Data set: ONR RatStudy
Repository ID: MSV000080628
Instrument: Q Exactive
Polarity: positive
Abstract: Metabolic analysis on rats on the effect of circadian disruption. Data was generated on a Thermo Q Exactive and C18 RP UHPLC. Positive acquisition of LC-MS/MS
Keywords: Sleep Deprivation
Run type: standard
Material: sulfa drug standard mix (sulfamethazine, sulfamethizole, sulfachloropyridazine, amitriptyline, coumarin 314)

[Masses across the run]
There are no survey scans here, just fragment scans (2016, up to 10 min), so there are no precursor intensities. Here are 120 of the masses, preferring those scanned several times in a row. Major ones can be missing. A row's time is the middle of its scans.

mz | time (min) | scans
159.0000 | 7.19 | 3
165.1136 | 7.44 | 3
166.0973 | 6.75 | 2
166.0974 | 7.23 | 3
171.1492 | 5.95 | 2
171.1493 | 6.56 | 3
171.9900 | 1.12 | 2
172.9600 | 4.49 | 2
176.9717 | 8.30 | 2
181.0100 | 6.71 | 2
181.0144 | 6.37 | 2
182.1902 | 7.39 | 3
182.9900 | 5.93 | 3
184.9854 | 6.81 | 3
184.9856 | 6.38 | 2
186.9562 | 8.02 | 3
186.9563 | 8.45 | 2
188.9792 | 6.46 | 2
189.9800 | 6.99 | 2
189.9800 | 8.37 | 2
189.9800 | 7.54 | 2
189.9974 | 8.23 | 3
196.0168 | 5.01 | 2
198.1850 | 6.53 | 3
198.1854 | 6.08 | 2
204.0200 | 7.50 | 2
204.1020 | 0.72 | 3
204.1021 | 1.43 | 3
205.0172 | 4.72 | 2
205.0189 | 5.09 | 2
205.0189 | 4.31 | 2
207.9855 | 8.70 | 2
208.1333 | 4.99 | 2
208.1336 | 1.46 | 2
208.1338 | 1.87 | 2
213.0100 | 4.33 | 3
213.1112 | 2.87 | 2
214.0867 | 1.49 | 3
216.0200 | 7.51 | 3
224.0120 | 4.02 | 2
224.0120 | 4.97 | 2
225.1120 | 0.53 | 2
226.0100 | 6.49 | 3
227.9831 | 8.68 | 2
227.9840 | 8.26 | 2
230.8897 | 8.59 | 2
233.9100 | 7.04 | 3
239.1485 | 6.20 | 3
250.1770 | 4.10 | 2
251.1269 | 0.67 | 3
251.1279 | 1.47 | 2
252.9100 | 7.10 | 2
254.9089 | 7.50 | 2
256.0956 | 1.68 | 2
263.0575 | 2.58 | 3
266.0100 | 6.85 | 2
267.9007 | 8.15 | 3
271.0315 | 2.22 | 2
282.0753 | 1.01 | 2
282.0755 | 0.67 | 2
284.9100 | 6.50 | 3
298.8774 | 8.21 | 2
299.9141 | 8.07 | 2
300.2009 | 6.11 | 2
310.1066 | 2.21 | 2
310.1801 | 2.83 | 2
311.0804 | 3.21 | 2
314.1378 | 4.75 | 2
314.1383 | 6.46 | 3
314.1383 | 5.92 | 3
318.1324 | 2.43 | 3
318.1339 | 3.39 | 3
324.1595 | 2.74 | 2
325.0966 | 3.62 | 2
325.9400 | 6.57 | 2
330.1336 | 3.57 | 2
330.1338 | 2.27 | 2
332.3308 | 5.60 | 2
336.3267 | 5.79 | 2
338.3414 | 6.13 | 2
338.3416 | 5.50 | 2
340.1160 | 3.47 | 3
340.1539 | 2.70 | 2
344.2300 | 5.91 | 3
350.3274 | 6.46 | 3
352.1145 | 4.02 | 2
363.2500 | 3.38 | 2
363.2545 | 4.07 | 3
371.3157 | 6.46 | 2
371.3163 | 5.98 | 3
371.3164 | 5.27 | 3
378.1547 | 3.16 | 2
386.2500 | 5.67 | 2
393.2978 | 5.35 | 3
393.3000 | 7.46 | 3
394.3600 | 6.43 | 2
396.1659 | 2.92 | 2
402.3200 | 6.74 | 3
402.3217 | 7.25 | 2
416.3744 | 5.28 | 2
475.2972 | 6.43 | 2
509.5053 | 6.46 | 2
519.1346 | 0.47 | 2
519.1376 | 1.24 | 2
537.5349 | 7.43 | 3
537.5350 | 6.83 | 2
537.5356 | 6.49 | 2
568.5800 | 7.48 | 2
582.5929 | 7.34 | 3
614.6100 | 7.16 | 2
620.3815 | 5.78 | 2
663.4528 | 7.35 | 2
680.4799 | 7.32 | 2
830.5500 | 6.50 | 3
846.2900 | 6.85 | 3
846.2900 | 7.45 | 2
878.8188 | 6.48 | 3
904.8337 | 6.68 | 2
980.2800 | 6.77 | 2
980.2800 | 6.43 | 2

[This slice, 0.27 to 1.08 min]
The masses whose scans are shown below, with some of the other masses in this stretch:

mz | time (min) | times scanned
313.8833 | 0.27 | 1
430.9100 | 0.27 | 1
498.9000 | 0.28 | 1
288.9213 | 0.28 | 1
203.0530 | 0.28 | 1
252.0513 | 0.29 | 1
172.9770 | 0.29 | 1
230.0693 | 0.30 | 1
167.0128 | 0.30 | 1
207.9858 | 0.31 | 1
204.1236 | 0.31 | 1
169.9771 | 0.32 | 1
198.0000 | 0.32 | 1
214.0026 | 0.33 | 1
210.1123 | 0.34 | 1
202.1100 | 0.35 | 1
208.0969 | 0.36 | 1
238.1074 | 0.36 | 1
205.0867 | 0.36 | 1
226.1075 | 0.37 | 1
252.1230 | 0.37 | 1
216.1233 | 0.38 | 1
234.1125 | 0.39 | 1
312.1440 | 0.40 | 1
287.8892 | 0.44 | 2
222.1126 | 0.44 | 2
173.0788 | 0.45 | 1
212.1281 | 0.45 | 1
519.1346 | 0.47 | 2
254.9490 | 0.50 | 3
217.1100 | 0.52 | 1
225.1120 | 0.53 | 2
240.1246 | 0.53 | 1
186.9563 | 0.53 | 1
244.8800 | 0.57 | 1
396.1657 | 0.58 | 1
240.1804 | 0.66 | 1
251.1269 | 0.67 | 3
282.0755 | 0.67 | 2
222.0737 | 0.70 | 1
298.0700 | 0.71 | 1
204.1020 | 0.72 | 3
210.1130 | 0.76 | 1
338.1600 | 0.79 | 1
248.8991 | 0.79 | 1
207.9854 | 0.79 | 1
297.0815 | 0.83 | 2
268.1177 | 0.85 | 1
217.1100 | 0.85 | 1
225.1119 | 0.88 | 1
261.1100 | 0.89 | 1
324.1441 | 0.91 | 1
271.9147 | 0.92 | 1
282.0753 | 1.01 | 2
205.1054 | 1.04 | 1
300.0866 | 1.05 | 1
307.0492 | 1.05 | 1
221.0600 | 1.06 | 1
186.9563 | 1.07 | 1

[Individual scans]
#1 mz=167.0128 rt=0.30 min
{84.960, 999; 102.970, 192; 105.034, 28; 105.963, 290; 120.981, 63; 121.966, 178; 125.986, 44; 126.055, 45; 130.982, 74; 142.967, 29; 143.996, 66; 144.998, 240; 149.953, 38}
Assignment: Reads as inorganic or metal-containing ion. This scan alone may not settle the call. Confidence 0.78.

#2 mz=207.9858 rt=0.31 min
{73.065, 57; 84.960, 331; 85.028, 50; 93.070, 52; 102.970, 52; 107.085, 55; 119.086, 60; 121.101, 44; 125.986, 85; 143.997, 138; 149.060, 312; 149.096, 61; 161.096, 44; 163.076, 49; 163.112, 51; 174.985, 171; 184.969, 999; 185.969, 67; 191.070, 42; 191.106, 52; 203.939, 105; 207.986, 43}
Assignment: Reads as inorganic or metal-containing ion. Confidence 0.80.

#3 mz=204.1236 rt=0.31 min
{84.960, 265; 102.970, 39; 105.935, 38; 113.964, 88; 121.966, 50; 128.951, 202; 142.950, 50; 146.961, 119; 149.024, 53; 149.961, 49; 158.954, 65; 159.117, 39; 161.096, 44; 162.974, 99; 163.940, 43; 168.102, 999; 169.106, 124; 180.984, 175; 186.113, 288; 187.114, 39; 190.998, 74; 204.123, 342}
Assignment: Composition C9H18NO4+; not identified further. This scan alone may not settle the call. Confidence 0.90.
Annotated peaks: 168.102: C9H14NO2+ (2 H2O lost); 186.113: C9H16NO3+ (H2O lost); 204.123: C9H18NO4+ precursor

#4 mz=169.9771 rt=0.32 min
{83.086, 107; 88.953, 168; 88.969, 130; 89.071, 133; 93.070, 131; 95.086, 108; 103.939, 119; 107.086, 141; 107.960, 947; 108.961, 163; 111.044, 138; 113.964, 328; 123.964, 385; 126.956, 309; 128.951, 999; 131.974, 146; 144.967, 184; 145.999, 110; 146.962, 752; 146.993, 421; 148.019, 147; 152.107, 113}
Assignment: Reads as metal adduct ion. Confidence 0.53.

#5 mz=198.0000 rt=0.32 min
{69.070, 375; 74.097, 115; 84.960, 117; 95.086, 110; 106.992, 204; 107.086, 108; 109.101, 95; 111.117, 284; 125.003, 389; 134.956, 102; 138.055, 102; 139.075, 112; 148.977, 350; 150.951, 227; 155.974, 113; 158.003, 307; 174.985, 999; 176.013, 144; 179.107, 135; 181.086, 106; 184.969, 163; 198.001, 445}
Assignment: No formula scored well. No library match.

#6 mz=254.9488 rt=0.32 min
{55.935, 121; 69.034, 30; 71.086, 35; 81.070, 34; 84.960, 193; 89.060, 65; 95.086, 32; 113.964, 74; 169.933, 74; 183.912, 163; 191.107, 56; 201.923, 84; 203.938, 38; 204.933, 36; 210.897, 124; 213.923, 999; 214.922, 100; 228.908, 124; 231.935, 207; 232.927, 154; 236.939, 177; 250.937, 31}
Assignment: Reads as inorganic or metal-containing ion. Confidence 0.80.

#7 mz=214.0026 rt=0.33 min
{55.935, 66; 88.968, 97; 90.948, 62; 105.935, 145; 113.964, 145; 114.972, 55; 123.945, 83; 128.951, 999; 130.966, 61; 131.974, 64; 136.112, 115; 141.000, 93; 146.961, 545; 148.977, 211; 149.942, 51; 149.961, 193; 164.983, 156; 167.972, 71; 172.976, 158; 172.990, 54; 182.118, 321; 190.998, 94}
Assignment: Reads as inorganic or metal-containing ion. Confidence 0.80.

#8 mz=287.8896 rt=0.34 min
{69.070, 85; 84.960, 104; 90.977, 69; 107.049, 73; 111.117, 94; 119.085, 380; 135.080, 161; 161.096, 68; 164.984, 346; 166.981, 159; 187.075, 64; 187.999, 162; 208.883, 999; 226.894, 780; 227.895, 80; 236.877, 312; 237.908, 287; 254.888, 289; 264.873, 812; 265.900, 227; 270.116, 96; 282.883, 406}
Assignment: Reads as inorganic or metal-containing ion. Confidence 0.80.

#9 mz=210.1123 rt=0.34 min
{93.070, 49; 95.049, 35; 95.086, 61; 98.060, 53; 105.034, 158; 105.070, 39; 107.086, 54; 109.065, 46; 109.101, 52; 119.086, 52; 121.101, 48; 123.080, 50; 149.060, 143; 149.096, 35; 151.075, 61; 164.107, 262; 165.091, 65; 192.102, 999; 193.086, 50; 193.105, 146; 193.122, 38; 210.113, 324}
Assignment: Likely formula C11H15NO3 ([M+H]+, ion C11H16NO3+). Confidence 0.86.
Annotated peaks: 93.070: C7H9+; 95.086: C7H11+; 98.060: C5H8NO+; 105.034: C7H5O+; 107.086: C8H11+; 109.065: C7H9O+; 109.101: C8H13+; 119.086: C9H11+ (C2H5NO3 lost); 121.101: C9H13+ (C2H3NO3 lost); 123.080: C8H11O+ (C3H5NO2 lost); 149.060: C9H9O2+ (C2H7NO lost); 151.075: C9H11O2+ (C2H5NO lost); 164.107: C10H14NO+ (CH2O2 lost); 165.091: C10H13O2+ (CH3NO lost); 192.102: C11H14NO2+ (H2O lost); 193.086: C11H13O3+ (NH3 lost); 210.113: C11H16NO3+ precursor
Possible structures for C11H15NO3 [M+H]+ (probability): N,N-bis(2-hydroxyethyl)benzamide, O=C(c1ccccc1)N(CCO)CCO, p=0.52; NCCOC(=O)CCc1ccccc1O, p=0.04; something else, p=0.44

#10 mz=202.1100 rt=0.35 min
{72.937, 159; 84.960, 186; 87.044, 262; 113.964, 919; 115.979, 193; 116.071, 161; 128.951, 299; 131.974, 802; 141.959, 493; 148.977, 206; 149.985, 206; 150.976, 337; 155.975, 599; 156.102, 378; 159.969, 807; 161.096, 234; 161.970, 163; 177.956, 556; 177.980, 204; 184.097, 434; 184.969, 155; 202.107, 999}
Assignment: No formula scored well. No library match.

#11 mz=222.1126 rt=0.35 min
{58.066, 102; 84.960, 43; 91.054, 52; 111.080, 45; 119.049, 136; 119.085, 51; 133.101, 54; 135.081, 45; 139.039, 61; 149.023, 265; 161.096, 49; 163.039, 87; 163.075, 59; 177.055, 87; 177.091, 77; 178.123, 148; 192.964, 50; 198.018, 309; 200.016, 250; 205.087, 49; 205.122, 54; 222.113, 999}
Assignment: Likely formula C12H15NO3 ([M+H]+, ion C12H16NO3+). Confidence 0.72.
Annotated peaks: 58.066: C3H8N+; 91.054: C7H7+; 111.080: C7H11O+; 119.049: C8H7O+; 119.085: C9H11+; 133.101: C10H13+ (C2H3NO3 lost); 135.081: C9H11O+ (C3H5NO2 lost); 139.039: C7H7O3+ (C5H9N lost); 149.023: C8H5O3+ (C4H11N lost); 161.096: C11H13O+ (CH3NO2 lost); 163.039: C9H7O3+ (C3H9N lost); 163.075: C10H11O2+ (C2H5NO lost); 177.055: C10H9O3+ (C2H7N lost); 177.091: C11H13O2+ (CH3NO lost); 178.123: C11H16NO+ (CO2 lost); 205.087: C12H13O3+ (NH3 lost); 222.113: C12H16NO3+ precursor
Possible structures for C12H15NO3 [M+H]+ (probability): Metaxalone, Cc1cc(C)cc(OCC2CN=C(O)O2)c1, p=0.14; something else, p=0.86

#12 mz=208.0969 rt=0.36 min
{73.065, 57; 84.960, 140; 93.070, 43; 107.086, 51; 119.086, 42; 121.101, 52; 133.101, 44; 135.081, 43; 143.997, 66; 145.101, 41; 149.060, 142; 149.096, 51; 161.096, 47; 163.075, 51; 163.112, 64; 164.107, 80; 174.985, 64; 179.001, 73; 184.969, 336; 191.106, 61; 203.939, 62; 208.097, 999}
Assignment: Ion formula probably C11H14NO3+.

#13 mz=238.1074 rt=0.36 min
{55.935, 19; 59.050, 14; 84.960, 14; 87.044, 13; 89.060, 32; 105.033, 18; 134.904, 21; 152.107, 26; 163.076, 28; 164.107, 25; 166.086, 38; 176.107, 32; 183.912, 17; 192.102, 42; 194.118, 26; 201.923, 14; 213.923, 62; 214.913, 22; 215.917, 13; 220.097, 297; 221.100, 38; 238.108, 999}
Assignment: Likely formula C12H15NO4 ([M+H]+, ion C12H16NO4+). Confidence 0.72.
Annotated peaks: 59.050: C3H7O+; 87.044: C4H7O2+; 89.060: C4H9O2+; 105.033: C7H5O+; 152.107: C9H14NO+ (C3H2O3 lost); 163.076: C10H11O2+ (C2H5NO2 lost); 164.107: C10H14NO+ (C2H2O3 lost); 166.086: C9H12NO2+ (C3H4O2 lost); 176.107: C11H14NO+ (CH2O3 lost); 192.102: C11H14NO2+ (CH2O2 lost); 194.118: C11H16NO2+ (CO2 lost); 220.097: C12H14NO3+ (H2O lost); 238.108: C12H16NO4+ precursor

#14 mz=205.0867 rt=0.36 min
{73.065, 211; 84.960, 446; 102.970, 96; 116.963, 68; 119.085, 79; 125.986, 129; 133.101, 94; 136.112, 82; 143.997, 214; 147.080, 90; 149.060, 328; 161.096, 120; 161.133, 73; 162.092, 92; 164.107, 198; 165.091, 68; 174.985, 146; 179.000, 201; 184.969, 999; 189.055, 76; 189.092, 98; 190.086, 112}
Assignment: Ion formula probably C12H13O3+. This ion alone may not settle the call. Some main peaks are unassigned, so the spectrum may be mixed.

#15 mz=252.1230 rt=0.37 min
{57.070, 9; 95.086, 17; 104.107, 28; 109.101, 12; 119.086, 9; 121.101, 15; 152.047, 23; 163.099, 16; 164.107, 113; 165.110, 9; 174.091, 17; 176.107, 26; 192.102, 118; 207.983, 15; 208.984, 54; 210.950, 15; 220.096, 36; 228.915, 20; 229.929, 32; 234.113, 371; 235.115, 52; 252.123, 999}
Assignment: Likely formula C13H17NO4 ([M+H]+, ion C13H18NO4+). Confidence 0.92.
Annotated peaks: 95.086: C7H11+; 104.107: C5H14NO+; 164.107: C10H14NO+ (C3H4O3 lost); 174.091: C11H12NO+ (C2H6O3 lost); 176.107: C11H14NO+ (C2H4O3 lost); 192.102: C11H14NO2+ (C2H4O2 lost); 220.096: C12H14NO3+ (CH4O lost); 234.113: C13H16NO3+ (H2O lost); 252.123: C13H18NO4+ precursor
Possible structures for C13H17NO4 [M+H]+ (probability): methyl 2-hydroxy-2-(3-morpholin-4-ylphenyl)acetate, COC(=O)C(O)c1cccc(N2CCOCC2)c1, p=0.05; methyl 2-hydroxy-2-(2-morpholin-4-ylphenyl)acetate, COC(=O)C(O)c1ccccc1N1CCOCC1, p=0.05; something else, p=0.90

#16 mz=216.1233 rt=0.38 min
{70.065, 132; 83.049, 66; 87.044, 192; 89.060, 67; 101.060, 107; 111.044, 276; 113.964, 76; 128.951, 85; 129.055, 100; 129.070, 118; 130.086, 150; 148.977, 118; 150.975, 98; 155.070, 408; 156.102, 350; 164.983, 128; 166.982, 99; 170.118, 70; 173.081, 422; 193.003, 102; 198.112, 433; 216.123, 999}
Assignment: Likely formula C10H17NO4 ([M+H]+, ion C10H18NO4+). Confidence 0.95.
Annotated peaks: 70.065: C4H8N+; 83.049: C5H7O+; 87.044: C4H7O2+; 89.060: C4H9O2+; 101.060: C5H9O2+; 111.044: C6H7O2+; 129.055: C6H9O3+ (C4H9NO lost); 130.086: C6H12NO2+ (C4H6O2 lost); 155.070: C8H11O3+ (C2H7NO lost); 156.102: C8H14NO2+ (C2H4O2 lost); 170.118: C9H16NO2+ (CH2O2 lost); 173.081: C8H13O4+ (C2H5N lost); 198.112: C10H16NO3+ (H2O lost); 216.123: C10H18NO4+ precursor

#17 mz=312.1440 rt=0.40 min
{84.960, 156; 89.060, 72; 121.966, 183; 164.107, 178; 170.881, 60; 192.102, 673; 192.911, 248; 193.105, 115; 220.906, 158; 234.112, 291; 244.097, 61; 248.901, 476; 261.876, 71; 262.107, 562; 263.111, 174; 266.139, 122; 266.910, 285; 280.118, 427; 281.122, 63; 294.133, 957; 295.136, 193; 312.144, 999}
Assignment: Neutral losses: H2O to 294.133, CH4O to 280.118, CH2O2 to 266.139. Tentative formulas, best first: C15H22NO6+ 0.83. Top candidate: [M+H]+ of C15H21NO6. If C15H22NO6+: fragment formulas: 294.133 C15H20NO5+, 280.118 C14H18NO5+, 266.139 C14H20NO4+, 262.107 C14H16NO4+, 244.097 C14H14NO3+, 234.112 C13H16NO3+, 192.102 C11H14NO2+, 164.107 C10H14NO+, 89.060 C4H9O2+. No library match.

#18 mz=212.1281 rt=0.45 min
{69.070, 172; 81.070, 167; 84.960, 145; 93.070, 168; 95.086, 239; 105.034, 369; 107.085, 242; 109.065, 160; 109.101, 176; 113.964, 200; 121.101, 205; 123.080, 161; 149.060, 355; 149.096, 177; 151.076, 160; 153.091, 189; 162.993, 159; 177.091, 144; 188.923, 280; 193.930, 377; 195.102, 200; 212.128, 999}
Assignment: Ion formula probably C11H18NO3+. Confidence 0.83.
Annotated peaks: 69.070: C5H9+; 81.070: C6H9+; 93.070: C7H9+; 95.086: C7H11+; 105.034: C7H5O+; 107.085: C8H11+; 109.065: C7H9O+; 109.101: C8H13+; 121.101: C9H13+ (C2H5NO3 lost); 123.080: C8H11O+ (C3H7NO2 lost); 149.060: C9H9O2+; 149.096: C10H13O+ (CH5NO2 lost); 151.076: C9H11O2+ (C2H7NO lost); 153.091: C9H13O2+ (C2H5NO lost); 177.091: C11H13O2+ (H2O + NH3 lost); 195.102: C11H15O3+ (NH3 lost); 212.128: C11H18NO3+ precursor

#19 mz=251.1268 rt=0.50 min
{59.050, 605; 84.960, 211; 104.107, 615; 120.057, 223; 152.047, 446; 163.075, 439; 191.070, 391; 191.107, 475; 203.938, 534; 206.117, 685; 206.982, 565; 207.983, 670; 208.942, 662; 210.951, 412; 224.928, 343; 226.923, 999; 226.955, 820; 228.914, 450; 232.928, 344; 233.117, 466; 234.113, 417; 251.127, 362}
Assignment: Likely formula C14H18O4 ([M+H]+, ion C14H19O4+). Some main peaks are unassigned, so the spectrum may be mixed.

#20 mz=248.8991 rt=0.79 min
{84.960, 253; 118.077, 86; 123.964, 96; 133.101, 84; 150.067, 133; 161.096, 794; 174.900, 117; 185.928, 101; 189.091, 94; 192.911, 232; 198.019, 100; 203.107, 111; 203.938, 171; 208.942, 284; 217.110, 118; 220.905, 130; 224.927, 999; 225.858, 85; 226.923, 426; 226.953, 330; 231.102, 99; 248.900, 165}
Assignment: Reads as inorganic or metal-containing ion. Confidence 0.80.

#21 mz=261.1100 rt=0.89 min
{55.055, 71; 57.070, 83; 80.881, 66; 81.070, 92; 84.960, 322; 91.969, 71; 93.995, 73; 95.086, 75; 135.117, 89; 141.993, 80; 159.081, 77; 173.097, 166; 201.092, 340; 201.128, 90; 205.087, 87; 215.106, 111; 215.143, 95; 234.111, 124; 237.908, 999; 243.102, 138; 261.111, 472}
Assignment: Ion formula probably C13H18NaO4+. This spectrum alone may not be enough to confirm it.

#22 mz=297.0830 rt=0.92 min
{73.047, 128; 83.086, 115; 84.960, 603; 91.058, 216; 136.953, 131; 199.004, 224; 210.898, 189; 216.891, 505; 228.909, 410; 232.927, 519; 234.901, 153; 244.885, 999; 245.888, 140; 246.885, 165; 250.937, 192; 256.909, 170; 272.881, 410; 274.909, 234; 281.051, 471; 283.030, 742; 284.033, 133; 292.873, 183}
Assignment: By mass alone: 83.086 C6H11+. No formula scored well. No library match.

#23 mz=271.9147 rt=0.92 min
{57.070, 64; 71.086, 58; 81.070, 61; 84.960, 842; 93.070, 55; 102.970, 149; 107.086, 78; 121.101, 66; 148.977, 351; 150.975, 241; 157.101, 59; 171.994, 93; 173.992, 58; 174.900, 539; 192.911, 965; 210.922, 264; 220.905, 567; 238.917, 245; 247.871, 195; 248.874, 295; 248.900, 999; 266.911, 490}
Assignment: Reads as inorganic or metal-containing ion. Confidence 0.80.

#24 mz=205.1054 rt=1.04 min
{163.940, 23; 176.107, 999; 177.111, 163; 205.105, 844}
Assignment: Ion formula probably C12H14NO2+. What was isolated is the M+1 isotope of that ion. Confidence 0.85.

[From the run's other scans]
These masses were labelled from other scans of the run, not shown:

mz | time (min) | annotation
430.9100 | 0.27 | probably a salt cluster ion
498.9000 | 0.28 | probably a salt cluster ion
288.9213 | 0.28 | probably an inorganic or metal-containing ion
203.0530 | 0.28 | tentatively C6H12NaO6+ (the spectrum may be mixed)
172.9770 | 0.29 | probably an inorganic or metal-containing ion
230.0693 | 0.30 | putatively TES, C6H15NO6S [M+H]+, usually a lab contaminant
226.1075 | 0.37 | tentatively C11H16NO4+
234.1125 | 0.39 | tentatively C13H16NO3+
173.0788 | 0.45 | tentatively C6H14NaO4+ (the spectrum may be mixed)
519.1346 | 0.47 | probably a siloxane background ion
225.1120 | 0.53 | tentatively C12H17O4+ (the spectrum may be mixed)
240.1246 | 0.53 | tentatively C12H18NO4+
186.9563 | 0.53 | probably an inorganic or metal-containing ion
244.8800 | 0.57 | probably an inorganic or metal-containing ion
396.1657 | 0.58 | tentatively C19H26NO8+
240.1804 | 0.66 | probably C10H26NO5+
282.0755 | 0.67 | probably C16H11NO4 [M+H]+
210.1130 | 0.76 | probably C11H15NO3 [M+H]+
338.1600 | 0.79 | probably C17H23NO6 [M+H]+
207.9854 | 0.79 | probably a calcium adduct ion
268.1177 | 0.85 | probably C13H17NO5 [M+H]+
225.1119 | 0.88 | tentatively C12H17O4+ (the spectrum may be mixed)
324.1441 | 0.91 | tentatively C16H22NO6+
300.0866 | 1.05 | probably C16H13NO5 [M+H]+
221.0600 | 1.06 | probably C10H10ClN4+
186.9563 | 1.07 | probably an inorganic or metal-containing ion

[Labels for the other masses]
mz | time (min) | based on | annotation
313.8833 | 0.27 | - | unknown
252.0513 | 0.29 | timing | probably [M+Na]+ of the molecule that gives 230.0693 (putatively TES), usually a lab contaminant
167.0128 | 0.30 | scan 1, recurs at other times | probably an inorganic or metal-containing ion (perhaps background, or a peak's tail)
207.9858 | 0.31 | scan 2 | probably an inorganic or metal-containing ion
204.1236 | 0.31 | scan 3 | probably C9H18NO4+
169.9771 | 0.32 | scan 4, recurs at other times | probably a metal adduct ion (perhaps background, or a peak's tail)
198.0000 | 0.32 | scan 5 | unknown
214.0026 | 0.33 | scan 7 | probably an inorganic or metal-containing ion
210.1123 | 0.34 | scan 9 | probably C11H15NO3 [M+H]+
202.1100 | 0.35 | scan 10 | unknown
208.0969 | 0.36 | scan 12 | tentatively C11H14NO3+
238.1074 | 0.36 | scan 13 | probably C12H15NO4 [M+H]+
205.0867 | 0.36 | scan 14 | tentatively C12H13O3+ (the spectrum may be mixed)
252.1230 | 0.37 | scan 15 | probably C13H17NO4 [M+H]+
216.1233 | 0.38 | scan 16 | probably C10H17NO4 [M+H]+
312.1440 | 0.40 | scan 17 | unknown
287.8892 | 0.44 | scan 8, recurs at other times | probably an inorganic or metal-containing ion (perhaps background, or a peak's tail)
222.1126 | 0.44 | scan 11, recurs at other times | probably C12H15NO3 [M+H]+ (perhaps background, or a peak's tail)
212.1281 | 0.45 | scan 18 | tentatively C11H18NO3+
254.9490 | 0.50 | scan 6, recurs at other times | probably an inorganic or metal-containing ion (perhaps background, or a peak's tail)
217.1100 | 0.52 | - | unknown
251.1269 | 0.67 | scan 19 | probably C14H18O4 [M+H]+ (the spectrum may be mixed)
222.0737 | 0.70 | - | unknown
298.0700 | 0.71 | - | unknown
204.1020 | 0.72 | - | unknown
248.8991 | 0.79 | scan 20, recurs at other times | probably an inorganic or metal-containing ion (perhaps background, or a peak's tail)
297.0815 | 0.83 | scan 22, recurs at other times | unknown (perhaps background, or a peak's tail)
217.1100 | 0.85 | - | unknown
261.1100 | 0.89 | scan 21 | tentatively C13H18NaO4+
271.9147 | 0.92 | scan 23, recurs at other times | probably an inorganic or metal-containing ion (perhaps background, or a peak's tail)
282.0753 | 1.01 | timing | probably [M+H-H2O]+ of the molecule that gives 300.0866 (C16H13NO5)
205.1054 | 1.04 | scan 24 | perhaps an isotope peak of C12H14NO2+
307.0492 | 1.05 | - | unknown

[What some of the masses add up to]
- At 0.30 min, 2 masses probably come from one molecule, putatively TES (C6H15NO6S), usually a lab contaminant: 230.0693 [M+H]+ and 252.0513 [M+Na]+.
- At 1.05 min, 2 masses probably come from one molecule, C16H13NO5: 300.0866 [M+H]+ and 282.0753 [M+H-H2O]+.